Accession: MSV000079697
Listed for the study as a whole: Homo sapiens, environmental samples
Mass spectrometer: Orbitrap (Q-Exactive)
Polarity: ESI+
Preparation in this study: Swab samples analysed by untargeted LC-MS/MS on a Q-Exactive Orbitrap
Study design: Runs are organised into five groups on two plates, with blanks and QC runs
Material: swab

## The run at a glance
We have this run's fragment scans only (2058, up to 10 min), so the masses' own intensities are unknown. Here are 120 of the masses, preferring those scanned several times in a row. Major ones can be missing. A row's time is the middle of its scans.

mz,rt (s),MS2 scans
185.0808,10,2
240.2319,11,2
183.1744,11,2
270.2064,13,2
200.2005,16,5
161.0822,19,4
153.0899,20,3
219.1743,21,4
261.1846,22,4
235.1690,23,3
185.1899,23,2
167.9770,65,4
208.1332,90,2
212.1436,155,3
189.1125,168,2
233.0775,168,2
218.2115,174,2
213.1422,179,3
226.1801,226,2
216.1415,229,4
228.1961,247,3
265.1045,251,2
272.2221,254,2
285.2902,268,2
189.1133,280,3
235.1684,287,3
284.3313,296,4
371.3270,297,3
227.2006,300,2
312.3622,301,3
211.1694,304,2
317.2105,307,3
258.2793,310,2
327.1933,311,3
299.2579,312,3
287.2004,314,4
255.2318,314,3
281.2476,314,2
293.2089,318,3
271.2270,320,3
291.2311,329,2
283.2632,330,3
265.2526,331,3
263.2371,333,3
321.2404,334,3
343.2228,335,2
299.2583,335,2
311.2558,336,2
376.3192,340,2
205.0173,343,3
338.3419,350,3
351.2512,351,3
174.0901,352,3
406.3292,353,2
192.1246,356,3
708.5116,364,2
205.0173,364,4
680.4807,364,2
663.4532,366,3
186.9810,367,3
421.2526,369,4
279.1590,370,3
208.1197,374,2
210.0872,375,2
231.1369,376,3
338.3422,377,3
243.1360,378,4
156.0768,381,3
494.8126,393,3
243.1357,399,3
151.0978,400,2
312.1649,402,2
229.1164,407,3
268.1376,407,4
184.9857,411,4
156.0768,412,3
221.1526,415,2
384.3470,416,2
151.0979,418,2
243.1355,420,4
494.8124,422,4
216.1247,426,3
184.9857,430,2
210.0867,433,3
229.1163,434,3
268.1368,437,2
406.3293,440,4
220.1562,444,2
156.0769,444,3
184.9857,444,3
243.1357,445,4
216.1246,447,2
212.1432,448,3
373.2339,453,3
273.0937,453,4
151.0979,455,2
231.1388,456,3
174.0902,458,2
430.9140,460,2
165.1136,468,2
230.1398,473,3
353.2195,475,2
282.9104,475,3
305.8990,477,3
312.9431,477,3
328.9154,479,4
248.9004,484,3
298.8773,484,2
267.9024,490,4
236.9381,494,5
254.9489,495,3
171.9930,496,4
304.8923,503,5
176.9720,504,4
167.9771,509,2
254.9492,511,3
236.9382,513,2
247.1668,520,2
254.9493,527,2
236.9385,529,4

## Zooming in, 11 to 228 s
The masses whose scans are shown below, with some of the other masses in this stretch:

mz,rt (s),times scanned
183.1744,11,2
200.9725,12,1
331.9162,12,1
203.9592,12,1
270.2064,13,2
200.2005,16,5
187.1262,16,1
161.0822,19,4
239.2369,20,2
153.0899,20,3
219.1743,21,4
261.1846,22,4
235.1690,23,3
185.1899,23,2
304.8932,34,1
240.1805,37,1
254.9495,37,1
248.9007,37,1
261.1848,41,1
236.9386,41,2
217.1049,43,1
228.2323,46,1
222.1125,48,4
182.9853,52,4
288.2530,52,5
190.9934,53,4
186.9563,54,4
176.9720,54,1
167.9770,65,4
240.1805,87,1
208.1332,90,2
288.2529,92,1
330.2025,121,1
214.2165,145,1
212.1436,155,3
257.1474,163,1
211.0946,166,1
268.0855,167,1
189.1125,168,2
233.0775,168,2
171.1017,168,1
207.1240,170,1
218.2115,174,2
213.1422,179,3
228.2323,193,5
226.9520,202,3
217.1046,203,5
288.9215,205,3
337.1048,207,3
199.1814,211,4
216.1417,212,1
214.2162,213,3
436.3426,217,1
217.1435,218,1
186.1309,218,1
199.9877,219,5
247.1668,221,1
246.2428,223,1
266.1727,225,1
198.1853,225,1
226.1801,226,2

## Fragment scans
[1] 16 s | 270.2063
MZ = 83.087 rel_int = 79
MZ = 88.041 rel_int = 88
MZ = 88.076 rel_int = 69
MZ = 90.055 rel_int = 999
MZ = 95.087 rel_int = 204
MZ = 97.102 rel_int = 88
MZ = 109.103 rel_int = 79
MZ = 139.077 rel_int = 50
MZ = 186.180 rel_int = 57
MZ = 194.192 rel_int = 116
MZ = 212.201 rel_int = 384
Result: Candidate ion formulas, none certain: C15H28NO3+ 0.78. If right, neutral C15H27NO3, [M+H]+. Assuming C15H28NO3+: peaks explained: 212.201 C13H26NO+, 194.192 C13H24N+, 139.077 C8H11O2+, 97.102 C7H13+, 90.055 C3H8NO2+, 88.076 C4H10NO+, 88.041 C3H6NO2+, 83.087 C6H11+. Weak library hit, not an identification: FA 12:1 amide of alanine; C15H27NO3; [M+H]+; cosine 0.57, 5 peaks.

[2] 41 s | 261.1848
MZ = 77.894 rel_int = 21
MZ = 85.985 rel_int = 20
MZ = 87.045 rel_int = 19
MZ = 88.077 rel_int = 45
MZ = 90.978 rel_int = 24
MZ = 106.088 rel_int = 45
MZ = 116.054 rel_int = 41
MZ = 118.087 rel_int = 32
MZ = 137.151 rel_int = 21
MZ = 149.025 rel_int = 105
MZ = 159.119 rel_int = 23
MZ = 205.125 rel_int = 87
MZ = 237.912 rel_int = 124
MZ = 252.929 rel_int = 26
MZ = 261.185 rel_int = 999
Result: Likely inorganic or metal-containing ion. This scan alone may not settle the call.

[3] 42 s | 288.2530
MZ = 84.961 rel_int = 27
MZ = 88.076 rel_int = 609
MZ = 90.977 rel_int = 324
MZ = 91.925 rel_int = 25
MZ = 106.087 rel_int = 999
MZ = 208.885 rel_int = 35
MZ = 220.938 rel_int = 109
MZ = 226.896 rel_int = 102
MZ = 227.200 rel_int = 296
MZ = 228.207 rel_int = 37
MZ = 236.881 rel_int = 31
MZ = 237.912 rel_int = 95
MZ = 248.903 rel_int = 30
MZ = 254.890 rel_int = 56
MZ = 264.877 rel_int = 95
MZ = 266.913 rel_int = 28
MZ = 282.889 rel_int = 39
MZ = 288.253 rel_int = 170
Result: Likely Lauryl diethanolamide, CCCCCCCCCCCC(=O)N(CCO)CCO or a close isomer (C16H33NO3, [M+H]+). Likely class: Fatty Acyls.
Assigned peaks: m/z 288.253 precursor; m/z 227.200 C14H27O2+ (loss of C2H7NO); m/z 106.087 C4H12NO2+; m/z 88.076 C4H10NO+
Structure candidates for C16H33NO3 [M+H]+, most likely first: Lauryl diethanolamide, CCCCCCCCCCCC(=O)N(CCO)CCO (0.40); not listed (0.60)

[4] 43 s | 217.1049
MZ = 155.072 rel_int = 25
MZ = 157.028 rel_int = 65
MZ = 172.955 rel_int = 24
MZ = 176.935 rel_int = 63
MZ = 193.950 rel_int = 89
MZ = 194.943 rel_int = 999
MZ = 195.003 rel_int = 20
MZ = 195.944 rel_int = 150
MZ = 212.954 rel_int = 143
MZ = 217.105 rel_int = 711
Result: Likely inorganic or metal-containing ion.

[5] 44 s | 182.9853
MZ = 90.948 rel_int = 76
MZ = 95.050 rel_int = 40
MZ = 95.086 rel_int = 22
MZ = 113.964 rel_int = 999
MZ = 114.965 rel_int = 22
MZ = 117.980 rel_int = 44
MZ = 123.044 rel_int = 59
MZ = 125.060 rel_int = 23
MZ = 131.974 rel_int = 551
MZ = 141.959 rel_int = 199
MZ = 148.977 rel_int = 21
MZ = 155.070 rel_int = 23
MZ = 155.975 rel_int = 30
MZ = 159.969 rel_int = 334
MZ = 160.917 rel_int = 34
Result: Likely inorganic or metal-containing ion.

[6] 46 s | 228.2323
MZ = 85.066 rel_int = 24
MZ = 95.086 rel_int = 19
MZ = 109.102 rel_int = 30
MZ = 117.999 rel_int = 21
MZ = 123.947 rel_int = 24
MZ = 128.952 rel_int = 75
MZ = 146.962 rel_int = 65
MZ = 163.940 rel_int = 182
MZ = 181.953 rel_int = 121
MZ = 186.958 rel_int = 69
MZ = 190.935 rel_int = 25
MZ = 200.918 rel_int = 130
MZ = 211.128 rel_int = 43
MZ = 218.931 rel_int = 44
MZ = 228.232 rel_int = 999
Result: Likely inorganic or metal-containing ion.

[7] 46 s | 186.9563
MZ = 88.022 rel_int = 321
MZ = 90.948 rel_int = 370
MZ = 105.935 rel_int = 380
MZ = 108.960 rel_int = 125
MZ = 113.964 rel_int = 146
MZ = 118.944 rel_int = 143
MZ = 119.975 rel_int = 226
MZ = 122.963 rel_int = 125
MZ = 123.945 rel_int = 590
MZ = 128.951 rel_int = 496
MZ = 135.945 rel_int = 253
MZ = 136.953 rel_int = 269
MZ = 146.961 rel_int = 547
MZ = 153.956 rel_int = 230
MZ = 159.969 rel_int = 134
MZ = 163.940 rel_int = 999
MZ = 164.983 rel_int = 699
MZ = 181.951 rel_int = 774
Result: Likely inorganic or metal-containing ion.

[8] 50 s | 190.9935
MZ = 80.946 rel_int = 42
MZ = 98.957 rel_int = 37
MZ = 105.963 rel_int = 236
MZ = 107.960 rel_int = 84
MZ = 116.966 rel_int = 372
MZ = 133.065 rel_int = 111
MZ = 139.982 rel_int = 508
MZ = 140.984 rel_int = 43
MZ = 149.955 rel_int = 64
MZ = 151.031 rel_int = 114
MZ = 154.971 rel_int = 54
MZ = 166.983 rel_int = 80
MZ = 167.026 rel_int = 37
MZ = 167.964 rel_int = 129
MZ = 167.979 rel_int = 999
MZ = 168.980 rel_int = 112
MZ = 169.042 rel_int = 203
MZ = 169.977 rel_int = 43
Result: Likely inorganic or metal-containing ion.

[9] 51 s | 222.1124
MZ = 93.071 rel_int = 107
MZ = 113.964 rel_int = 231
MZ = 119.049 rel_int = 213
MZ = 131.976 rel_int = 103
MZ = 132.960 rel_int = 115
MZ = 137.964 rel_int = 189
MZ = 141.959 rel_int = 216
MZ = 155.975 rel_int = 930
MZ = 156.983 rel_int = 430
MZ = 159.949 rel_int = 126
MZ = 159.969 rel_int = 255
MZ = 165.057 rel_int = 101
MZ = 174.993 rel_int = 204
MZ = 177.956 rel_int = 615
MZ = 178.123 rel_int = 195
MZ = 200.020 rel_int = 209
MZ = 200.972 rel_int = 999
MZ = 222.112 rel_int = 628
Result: Ion formula C12H16NO3+; adduct and structure open. This scan alone may not settle the call. Some main peaks are unassigned, so the spectrum may be mixed.

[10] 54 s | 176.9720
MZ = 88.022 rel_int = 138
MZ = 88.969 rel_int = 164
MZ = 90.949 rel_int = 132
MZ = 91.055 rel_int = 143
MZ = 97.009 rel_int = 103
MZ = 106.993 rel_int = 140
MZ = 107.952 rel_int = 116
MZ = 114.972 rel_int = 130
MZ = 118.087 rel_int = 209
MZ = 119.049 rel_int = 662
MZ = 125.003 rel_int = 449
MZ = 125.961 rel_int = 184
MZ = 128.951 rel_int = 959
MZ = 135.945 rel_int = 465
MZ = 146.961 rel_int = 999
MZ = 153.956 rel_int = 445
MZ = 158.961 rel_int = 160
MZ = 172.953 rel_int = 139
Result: Likely inorganic or metal-containing ion.

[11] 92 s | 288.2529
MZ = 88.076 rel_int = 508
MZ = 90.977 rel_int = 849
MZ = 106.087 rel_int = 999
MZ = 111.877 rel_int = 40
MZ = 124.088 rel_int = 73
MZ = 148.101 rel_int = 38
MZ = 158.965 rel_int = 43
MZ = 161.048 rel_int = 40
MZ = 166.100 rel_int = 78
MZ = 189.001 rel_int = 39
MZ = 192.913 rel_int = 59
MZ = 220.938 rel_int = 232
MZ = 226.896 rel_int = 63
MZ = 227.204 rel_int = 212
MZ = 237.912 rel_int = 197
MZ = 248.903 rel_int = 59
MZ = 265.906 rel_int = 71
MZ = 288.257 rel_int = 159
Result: Likely Lauryl diethanolamide, CCCCCCCCCCCC(=O)N(CCO)CCO or a close isomer (C16H33NO3, [M+H]+). Likely class: Fatty Acyls.
Assigned peaks: m/z 288.257 precursor; m/z 106.087 C4H12NO2+; m/z 88.076 C4H10NO+
Structure candidates for C16H33NO3 [M+H]+, most likely first: Lauryl diethanolamide, CCCCCCCCCCCC(=O)N(CCO)CCO (0.39); not listed (0.61)

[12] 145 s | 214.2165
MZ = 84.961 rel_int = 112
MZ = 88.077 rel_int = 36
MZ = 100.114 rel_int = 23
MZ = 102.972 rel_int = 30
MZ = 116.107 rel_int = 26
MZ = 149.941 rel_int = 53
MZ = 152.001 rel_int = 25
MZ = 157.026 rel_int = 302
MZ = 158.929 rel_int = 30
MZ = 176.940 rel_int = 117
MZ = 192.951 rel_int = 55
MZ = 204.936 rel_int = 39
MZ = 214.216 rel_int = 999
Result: Ion formula probably C13H28NO+. Another ion of the same compound would help confirm this.

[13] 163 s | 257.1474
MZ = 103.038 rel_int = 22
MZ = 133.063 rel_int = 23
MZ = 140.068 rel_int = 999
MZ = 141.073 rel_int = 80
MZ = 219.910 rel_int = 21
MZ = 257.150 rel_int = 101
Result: Ion formula C10H22N2NaO4+; adduct and structure open. This scan alone may not settle the call.
Assigned peaks: m/z 257.150 precursor; m/z 140.068 C5H11NNaO2+

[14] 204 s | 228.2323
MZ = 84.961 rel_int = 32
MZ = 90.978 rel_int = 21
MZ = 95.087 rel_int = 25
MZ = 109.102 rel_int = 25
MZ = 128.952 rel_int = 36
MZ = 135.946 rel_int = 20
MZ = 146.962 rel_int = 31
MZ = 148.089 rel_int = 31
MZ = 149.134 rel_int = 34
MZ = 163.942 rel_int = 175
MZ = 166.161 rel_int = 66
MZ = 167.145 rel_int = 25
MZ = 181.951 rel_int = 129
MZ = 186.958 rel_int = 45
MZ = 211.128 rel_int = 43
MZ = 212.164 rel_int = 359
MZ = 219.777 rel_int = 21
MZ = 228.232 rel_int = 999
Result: Ion formula probably C14H30NO+. This scan alone may not settle the call.

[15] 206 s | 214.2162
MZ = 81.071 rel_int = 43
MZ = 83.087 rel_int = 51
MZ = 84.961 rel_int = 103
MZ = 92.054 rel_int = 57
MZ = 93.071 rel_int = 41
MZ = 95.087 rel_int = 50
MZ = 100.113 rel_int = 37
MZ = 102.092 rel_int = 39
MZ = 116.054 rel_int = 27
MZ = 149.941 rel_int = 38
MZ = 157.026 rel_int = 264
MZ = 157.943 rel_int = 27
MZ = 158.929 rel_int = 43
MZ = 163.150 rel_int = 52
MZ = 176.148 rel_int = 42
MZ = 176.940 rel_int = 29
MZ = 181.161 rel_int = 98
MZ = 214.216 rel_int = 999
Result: Small ions: 102.092 C5H12NO+, 100.113 C6H14N+.

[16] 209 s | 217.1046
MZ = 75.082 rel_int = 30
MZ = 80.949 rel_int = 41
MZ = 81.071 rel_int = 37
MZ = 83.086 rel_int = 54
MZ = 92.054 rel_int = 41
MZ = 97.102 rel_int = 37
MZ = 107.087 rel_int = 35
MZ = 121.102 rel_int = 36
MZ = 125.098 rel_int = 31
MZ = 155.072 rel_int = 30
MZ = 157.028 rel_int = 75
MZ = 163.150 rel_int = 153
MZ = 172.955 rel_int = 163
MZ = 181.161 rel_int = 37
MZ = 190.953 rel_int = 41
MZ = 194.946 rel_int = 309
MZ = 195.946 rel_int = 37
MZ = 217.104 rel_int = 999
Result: Likely inorganic or metal-containing ion. This scan alone may not settle the call.

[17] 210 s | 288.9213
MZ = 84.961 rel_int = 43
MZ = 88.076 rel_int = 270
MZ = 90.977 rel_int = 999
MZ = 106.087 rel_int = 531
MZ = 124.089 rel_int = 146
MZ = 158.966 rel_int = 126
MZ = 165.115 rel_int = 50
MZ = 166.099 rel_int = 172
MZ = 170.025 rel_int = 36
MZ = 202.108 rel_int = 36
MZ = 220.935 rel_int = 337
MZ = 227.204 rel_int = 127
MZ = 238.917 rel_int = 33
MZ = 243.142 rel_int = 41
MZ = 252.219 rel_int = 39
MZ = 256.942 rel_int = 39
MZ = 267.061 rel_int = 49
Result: Likely inorganic or metal-containing ion.

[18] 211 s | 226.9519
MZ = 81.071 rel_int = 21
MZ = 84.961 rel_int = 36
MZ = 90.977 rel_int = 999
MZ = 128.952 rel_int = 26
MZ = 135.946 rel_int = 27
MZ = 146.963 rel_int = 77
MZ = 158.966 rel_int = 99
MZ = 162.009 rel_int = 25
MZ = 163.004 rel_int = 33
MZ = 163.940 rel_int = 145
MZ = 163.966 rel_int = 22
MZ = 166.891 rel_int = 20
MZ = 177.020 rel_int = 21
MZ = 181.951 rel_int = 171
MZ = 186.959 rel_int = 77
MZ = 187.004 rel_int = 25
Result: Likely salt cluster ion.

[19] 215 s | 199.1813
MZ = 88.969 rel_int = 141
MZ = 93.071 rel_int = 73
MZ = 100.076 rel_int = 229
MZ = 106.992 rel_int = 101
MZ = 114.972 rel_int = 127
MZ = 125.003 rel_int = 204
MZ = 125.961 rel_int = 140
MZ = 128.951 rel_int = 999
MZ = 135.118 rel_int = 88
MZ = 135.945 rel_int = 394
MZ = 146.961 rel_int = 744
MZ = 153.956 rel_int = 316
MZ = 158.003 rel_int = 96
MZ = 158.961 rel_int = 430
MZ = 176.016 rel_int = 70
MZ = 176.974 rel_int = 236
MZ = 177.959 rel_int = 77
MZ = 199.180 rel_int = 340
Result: Ion formula probably C11H23N2O+. Another ion of the same compound would help confirm this. Some main peaks are unassigned, so the spectrum may be mixed.

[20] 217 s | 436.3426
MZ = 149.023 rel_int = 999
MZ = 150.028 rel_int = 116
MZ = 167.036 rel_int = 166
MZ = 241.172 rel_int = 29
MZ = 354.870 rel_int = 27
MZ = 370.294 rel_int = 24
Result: Ion formula C26H46NO4+; adduct and structure open. Likely class: Benzene and substituted derivatives. This scan alone may not settle the call.
Assigned peaks: m/z 149.023 C8H5O3+
Structure candidates for C26H42O4 [M+NH4]+, most likely first: Dinonyl phthalate, CCCCCCCCCOC(=O)c1ccccc1C(=O)OCCCCCCCCC (0.22); 2-octadecoxycarbonylbenzoic acid, CCCCCCCCCCCCCCCCCCOC(=O)c1ccccc1C(=O)O (0.06); Octyl decyl phthalate, CCCCCCCCCCOC(=O)c1ccccc1C(=O)OCCCCCCCC (0.04); not listed (0.68)

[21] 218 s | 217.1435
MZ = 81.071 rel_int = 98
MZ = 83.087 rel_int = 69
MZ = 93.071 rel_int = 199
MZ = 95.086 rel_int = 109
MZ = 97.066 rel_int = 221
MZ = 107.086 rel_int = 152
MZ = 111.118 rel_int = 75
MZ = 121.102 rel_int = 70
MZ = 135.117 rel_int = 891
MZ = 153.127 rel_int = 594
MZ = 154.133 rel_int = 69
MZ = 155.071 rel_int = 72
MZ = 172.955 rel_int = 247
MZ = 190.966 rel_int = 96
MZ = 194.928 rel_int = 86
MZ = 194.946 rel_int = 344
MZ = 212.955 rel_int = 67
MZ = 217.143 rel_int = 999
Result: [M+H]+ of C11H20O4, probably Undecanedioic acid, O=C(O)CCCCCCCCCC(=O)O. Likely class: Fatty Acyls.
Assigned peaks: m/z 217.143 precursor; m/z 155.071 C8H11O3+; m/z 153.127 C10H17O+ (loss of CH2O2 + H2O); m/z 135.117 C10H15+; m/z 121.102 C9H13+; m/z 111.118 C8H15+; m/z 107.086 C8H11+; m/z 97.066 C6H9O+; m/z 95.086 C7H11+; m/z 93.071 C7H9+; m/z 83.087 C6H11+; m/z 81.071 C6H9+
Structure candidates for C11H20O4 [M+H]+, most likely first: Undecanedioic acid, O=C(O)CCCCCCCCCC(=O)O (0.86); not listed (0.14)

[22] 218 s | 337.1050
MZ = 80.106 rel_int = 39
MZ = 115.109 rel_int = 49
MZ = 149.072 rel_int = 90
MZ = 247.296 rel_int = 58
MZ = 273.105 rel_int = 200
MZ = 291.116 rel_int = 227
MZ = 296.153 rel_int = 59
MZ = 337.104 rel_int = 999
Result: Ion formula probably C16H13N6O3+. This scan alone may not settle the call.

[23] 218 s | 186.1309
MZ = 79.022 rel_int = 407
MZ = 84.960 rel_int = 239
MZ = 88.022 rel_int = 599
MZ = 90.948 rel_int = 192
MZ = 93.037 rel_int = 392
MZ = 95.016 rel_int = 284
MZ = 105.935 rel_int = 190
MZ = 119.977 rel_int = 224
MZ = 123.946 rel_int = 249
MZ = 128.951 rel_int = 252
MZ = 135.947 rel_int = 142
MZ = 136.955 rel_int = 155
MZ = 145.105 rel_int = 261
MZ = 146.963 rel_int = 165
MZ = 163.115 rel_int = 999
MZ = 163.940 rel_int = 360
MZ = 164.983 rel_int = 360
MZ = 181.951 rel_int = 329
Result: Ion formula probably C10H20NS+. Some main peaks are unassigned, so the spectrum may be mixed.

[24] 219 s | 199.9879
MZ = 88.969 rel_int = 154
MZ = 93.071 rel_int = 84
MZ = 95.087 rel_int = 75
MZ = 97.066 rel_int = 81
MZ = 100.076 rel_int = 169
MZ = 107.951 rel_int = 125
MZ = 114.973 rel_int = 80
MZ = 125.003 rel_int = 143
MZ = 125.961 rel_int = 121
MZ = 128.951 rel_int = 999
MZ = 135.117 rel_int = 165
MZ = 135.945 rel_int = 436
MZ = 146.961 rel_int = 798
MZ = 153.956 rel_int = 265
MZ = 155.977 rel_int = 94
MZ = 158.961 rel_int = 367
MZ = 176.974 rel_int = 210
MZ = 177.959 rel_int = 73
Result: Likely inorganic or metal-containing ion.

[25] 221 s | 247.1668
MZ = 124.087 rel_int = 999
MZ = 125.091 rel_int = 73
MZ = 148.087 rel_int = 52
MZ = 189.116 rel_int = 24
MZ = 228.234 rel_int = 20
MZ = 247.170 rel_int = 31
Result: Ion formula probably C12H19N6+.
Assigned peaks: m/z 247.170 precursor; m/z 148.087 C8H10N3+ (loss of C4H9N3); m/z 124.087 C6H10N3+

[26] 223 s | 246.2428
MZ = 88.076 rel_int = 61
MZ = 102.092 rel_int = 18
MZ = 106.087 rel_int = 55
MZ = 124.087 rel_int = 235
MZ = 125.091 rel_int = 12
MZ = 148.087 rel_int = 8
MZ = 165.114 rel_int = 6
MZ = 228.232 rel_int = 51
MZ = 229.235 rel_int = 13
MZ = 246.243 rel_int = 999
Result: Ion formula C14H32NO2+; adduct and structure open.

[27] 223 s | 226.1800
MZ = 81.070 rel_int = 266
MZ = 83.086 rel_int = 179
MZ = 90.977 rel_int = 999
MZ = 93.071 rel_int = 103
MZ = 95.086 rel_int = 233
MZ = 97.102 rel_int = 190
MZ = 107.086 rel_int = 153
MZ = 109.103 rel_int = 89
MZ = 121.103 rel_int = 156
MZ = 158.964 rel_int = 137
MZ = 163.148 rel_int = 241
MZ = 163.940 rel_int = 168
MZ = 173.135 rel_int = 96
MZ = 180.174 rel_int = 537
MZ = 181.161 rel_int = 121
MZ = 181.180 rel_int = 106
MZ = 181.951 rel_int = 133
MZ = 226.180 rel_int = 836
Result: Ion formula C13H24NO2+; adduct and structure open. This scan alone may not settle the call.
Assigned peaks: m/z 226.180 precursor; m/z 180.174 C12H22N+ (loss of CH2O2); m/z 163.148 C12H19+ (loss of CH5NO2); m/z 121.103 C9H13+; m/z 107.086 C8H11+; m/z 97.102 C7H13+; m/z 95.086 C7H11+; m/z 93.071 C7H9+; m/z 83.086 C6H11+; m/z 81.070 C6H9+

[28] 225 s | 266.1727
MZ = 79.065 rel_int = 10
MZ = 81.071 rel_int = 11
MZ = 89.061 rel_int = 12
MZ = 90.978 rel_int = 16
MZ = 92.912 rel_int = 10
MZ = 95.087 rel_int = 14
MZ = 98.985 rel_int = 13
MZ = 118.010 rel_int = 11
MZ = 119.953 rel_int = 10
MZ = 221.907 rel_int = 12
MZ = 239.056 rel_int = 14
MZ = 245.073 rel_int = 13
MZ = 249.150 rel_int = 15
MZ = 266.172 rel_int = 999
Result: Ion formula probably C13H25NNaO3+. Another ion of the same compound would help confirm this.

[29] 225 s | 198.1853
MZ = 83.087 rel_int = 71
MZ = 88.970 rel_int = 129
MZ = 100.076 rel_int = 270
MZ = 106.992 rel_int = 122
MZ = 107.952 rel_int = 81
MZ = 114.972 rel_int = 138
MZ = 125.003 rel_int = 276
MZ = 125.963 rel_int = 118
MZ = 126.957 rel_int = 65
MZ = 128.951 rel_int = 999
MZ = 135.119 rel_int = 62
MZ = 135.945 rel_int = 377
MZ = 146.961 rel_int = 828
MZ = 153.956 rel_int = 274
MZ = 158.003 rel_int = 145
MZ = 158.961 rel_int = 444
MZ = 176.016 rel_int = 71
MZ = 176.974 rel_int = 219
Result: Ion formula C12H24NO+; adduct and structure open. This scan alone may not settle the call. Some main peaks are unassigned, so the spectrum may be mixed.

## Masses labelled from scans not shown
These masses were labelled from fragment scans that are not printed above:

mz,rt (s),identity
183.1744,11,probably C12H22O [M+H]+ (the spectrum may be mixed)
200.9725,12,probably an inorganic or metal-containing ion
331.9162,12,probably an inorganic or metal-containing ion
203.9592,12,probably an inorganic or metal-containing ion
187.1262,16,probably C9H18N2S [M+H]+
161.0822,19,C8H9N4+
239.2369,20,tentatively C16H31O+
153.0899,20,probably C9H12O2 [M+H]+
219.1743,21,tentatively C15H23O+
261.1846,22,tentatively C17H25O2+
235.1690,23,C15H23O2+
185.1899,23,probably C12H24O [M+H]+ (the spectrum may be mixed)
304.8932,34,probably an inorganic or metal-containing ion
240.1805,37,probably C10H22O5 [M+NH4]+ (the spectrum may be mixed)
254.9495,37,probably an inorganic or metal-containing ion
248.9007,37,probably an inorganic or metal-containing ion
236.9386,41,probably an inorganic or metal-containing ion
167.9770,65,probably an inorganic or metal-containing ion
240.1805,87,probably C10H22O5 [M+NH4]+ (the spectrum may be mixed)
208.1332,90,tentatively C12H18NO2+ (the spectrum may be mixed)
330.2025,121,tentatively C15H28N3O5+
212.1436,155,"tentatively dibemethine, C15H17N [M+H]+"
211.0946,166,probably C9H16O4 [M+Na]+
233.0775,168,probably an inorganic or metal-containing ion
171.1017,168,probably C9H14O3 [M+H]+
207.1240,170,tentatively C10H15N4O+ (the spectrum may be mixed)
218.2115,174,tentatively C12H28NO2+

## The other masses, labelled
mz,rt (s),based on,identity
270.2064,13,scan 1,no label
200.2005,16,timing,probably [M+NH4]+ of the molecule that gives 183.1744 (C12H22O)
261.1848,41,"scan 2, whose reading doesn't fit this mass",no label
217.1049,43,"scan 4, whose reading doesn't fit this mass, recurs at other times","no label (perhaps background, or a peak's tail)"
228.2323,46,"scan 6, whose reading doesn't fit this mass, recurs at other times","no label (perhaps background, or a peak's tail)"
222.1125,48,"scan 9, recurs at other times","probably C12H16NO3+ (the spectrum may be mixed) (perhaps background, or a peak's tail)"
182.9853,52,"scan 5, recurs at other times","probably an inorganic or metal-containing ion (perhaps background, or a peak's tail)"
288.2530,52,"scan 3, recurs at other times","likely Lauryl diethanolamide or an isomer, C16H33NO3 [M+H]+, usually a lab contaminant (perhaps background, or a peak's tail)"
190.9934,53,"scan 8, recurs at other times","probably an inorganic or metal-containing ion (perhaps background, or a peak's tail)"
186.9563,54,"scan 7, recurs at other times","probably an inorganic or metal-containing ion (perhaps background, or a peak's tail)"
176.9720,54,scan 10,probably an inorganic or metal-containing ion
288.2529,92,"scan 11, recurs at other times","likely Lauryl diethanolamide or an isomer, C16H33NO3 [M+H]+, usually a lab contaminant (perhaps background, or a peak's tail)"
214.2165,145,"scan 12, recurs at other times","tentatively C13H28NO+ (perhaps background, or a peak's tail)"
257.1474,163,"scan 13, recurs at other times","probably C10H22N2NaO4+ (perhaps background, or a peak's tail)"
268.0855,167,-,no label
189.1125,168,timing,probably [M+H]+ of the molecule that gives 211.0946 (C9H16O4)
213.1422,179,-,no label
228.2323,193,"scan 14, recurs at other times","tentatively C14H30NO+ (perhaps background, or a peak's tail)"
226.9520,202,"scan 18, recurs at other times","probably a salt cluster ion (perhaps background, or a peak's tail)"
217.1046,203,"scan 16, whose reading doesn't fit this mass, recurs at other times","no label (perhaps background, or a peak's tail)"
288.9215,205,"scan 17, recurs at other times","probably an inorganic or metal-containing ion (perhaps background, or a peak's tail)"
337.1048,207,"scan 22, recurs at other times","tentatively C16H13N6O3+ (perhaps background, or a peak's tail)"
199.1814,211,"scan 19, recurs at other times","tentatively C11H23N2O+ (the spectrum may be mixed) (perhaps background, or a peak's tail)"
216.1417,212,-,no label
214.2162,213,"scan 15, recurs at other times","no label (perhaps background, or a peak's tail)"
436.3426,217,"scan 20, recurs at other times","probably C26H46NO4+ (perhaps background, or a peak's tail)"
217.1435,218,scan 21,"likely Undecanedioic acid, C11H20O4 [M+H]+"
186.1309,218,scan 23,tentatively C10H20NS+ (the spectrum may be mixed)
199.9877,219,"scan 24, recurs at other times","probably an inorganic or metal-containing ion (perhaps background, or a peak's tail)"
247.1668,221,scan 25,tentatively C12H19N6+
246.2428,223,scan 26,probably C14H32NO2+
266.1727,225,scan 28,tentatively C13H25NNaO3+
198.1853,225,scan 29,probably C12H24NO+ (the spectrum may be mixed)
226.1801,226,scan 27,probably C13H24NO2+

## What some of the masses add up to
- At 11 s, 2 masses probably come from one molecule, C12H22O: 183.1744 [M+H]+ and 200.2005 [M+NH4]+.
- At 166 s, 2 masses probably come from one molecule, C9H16O4: 211.0946 [M+Na]+ and 189.1125 [M+H]+.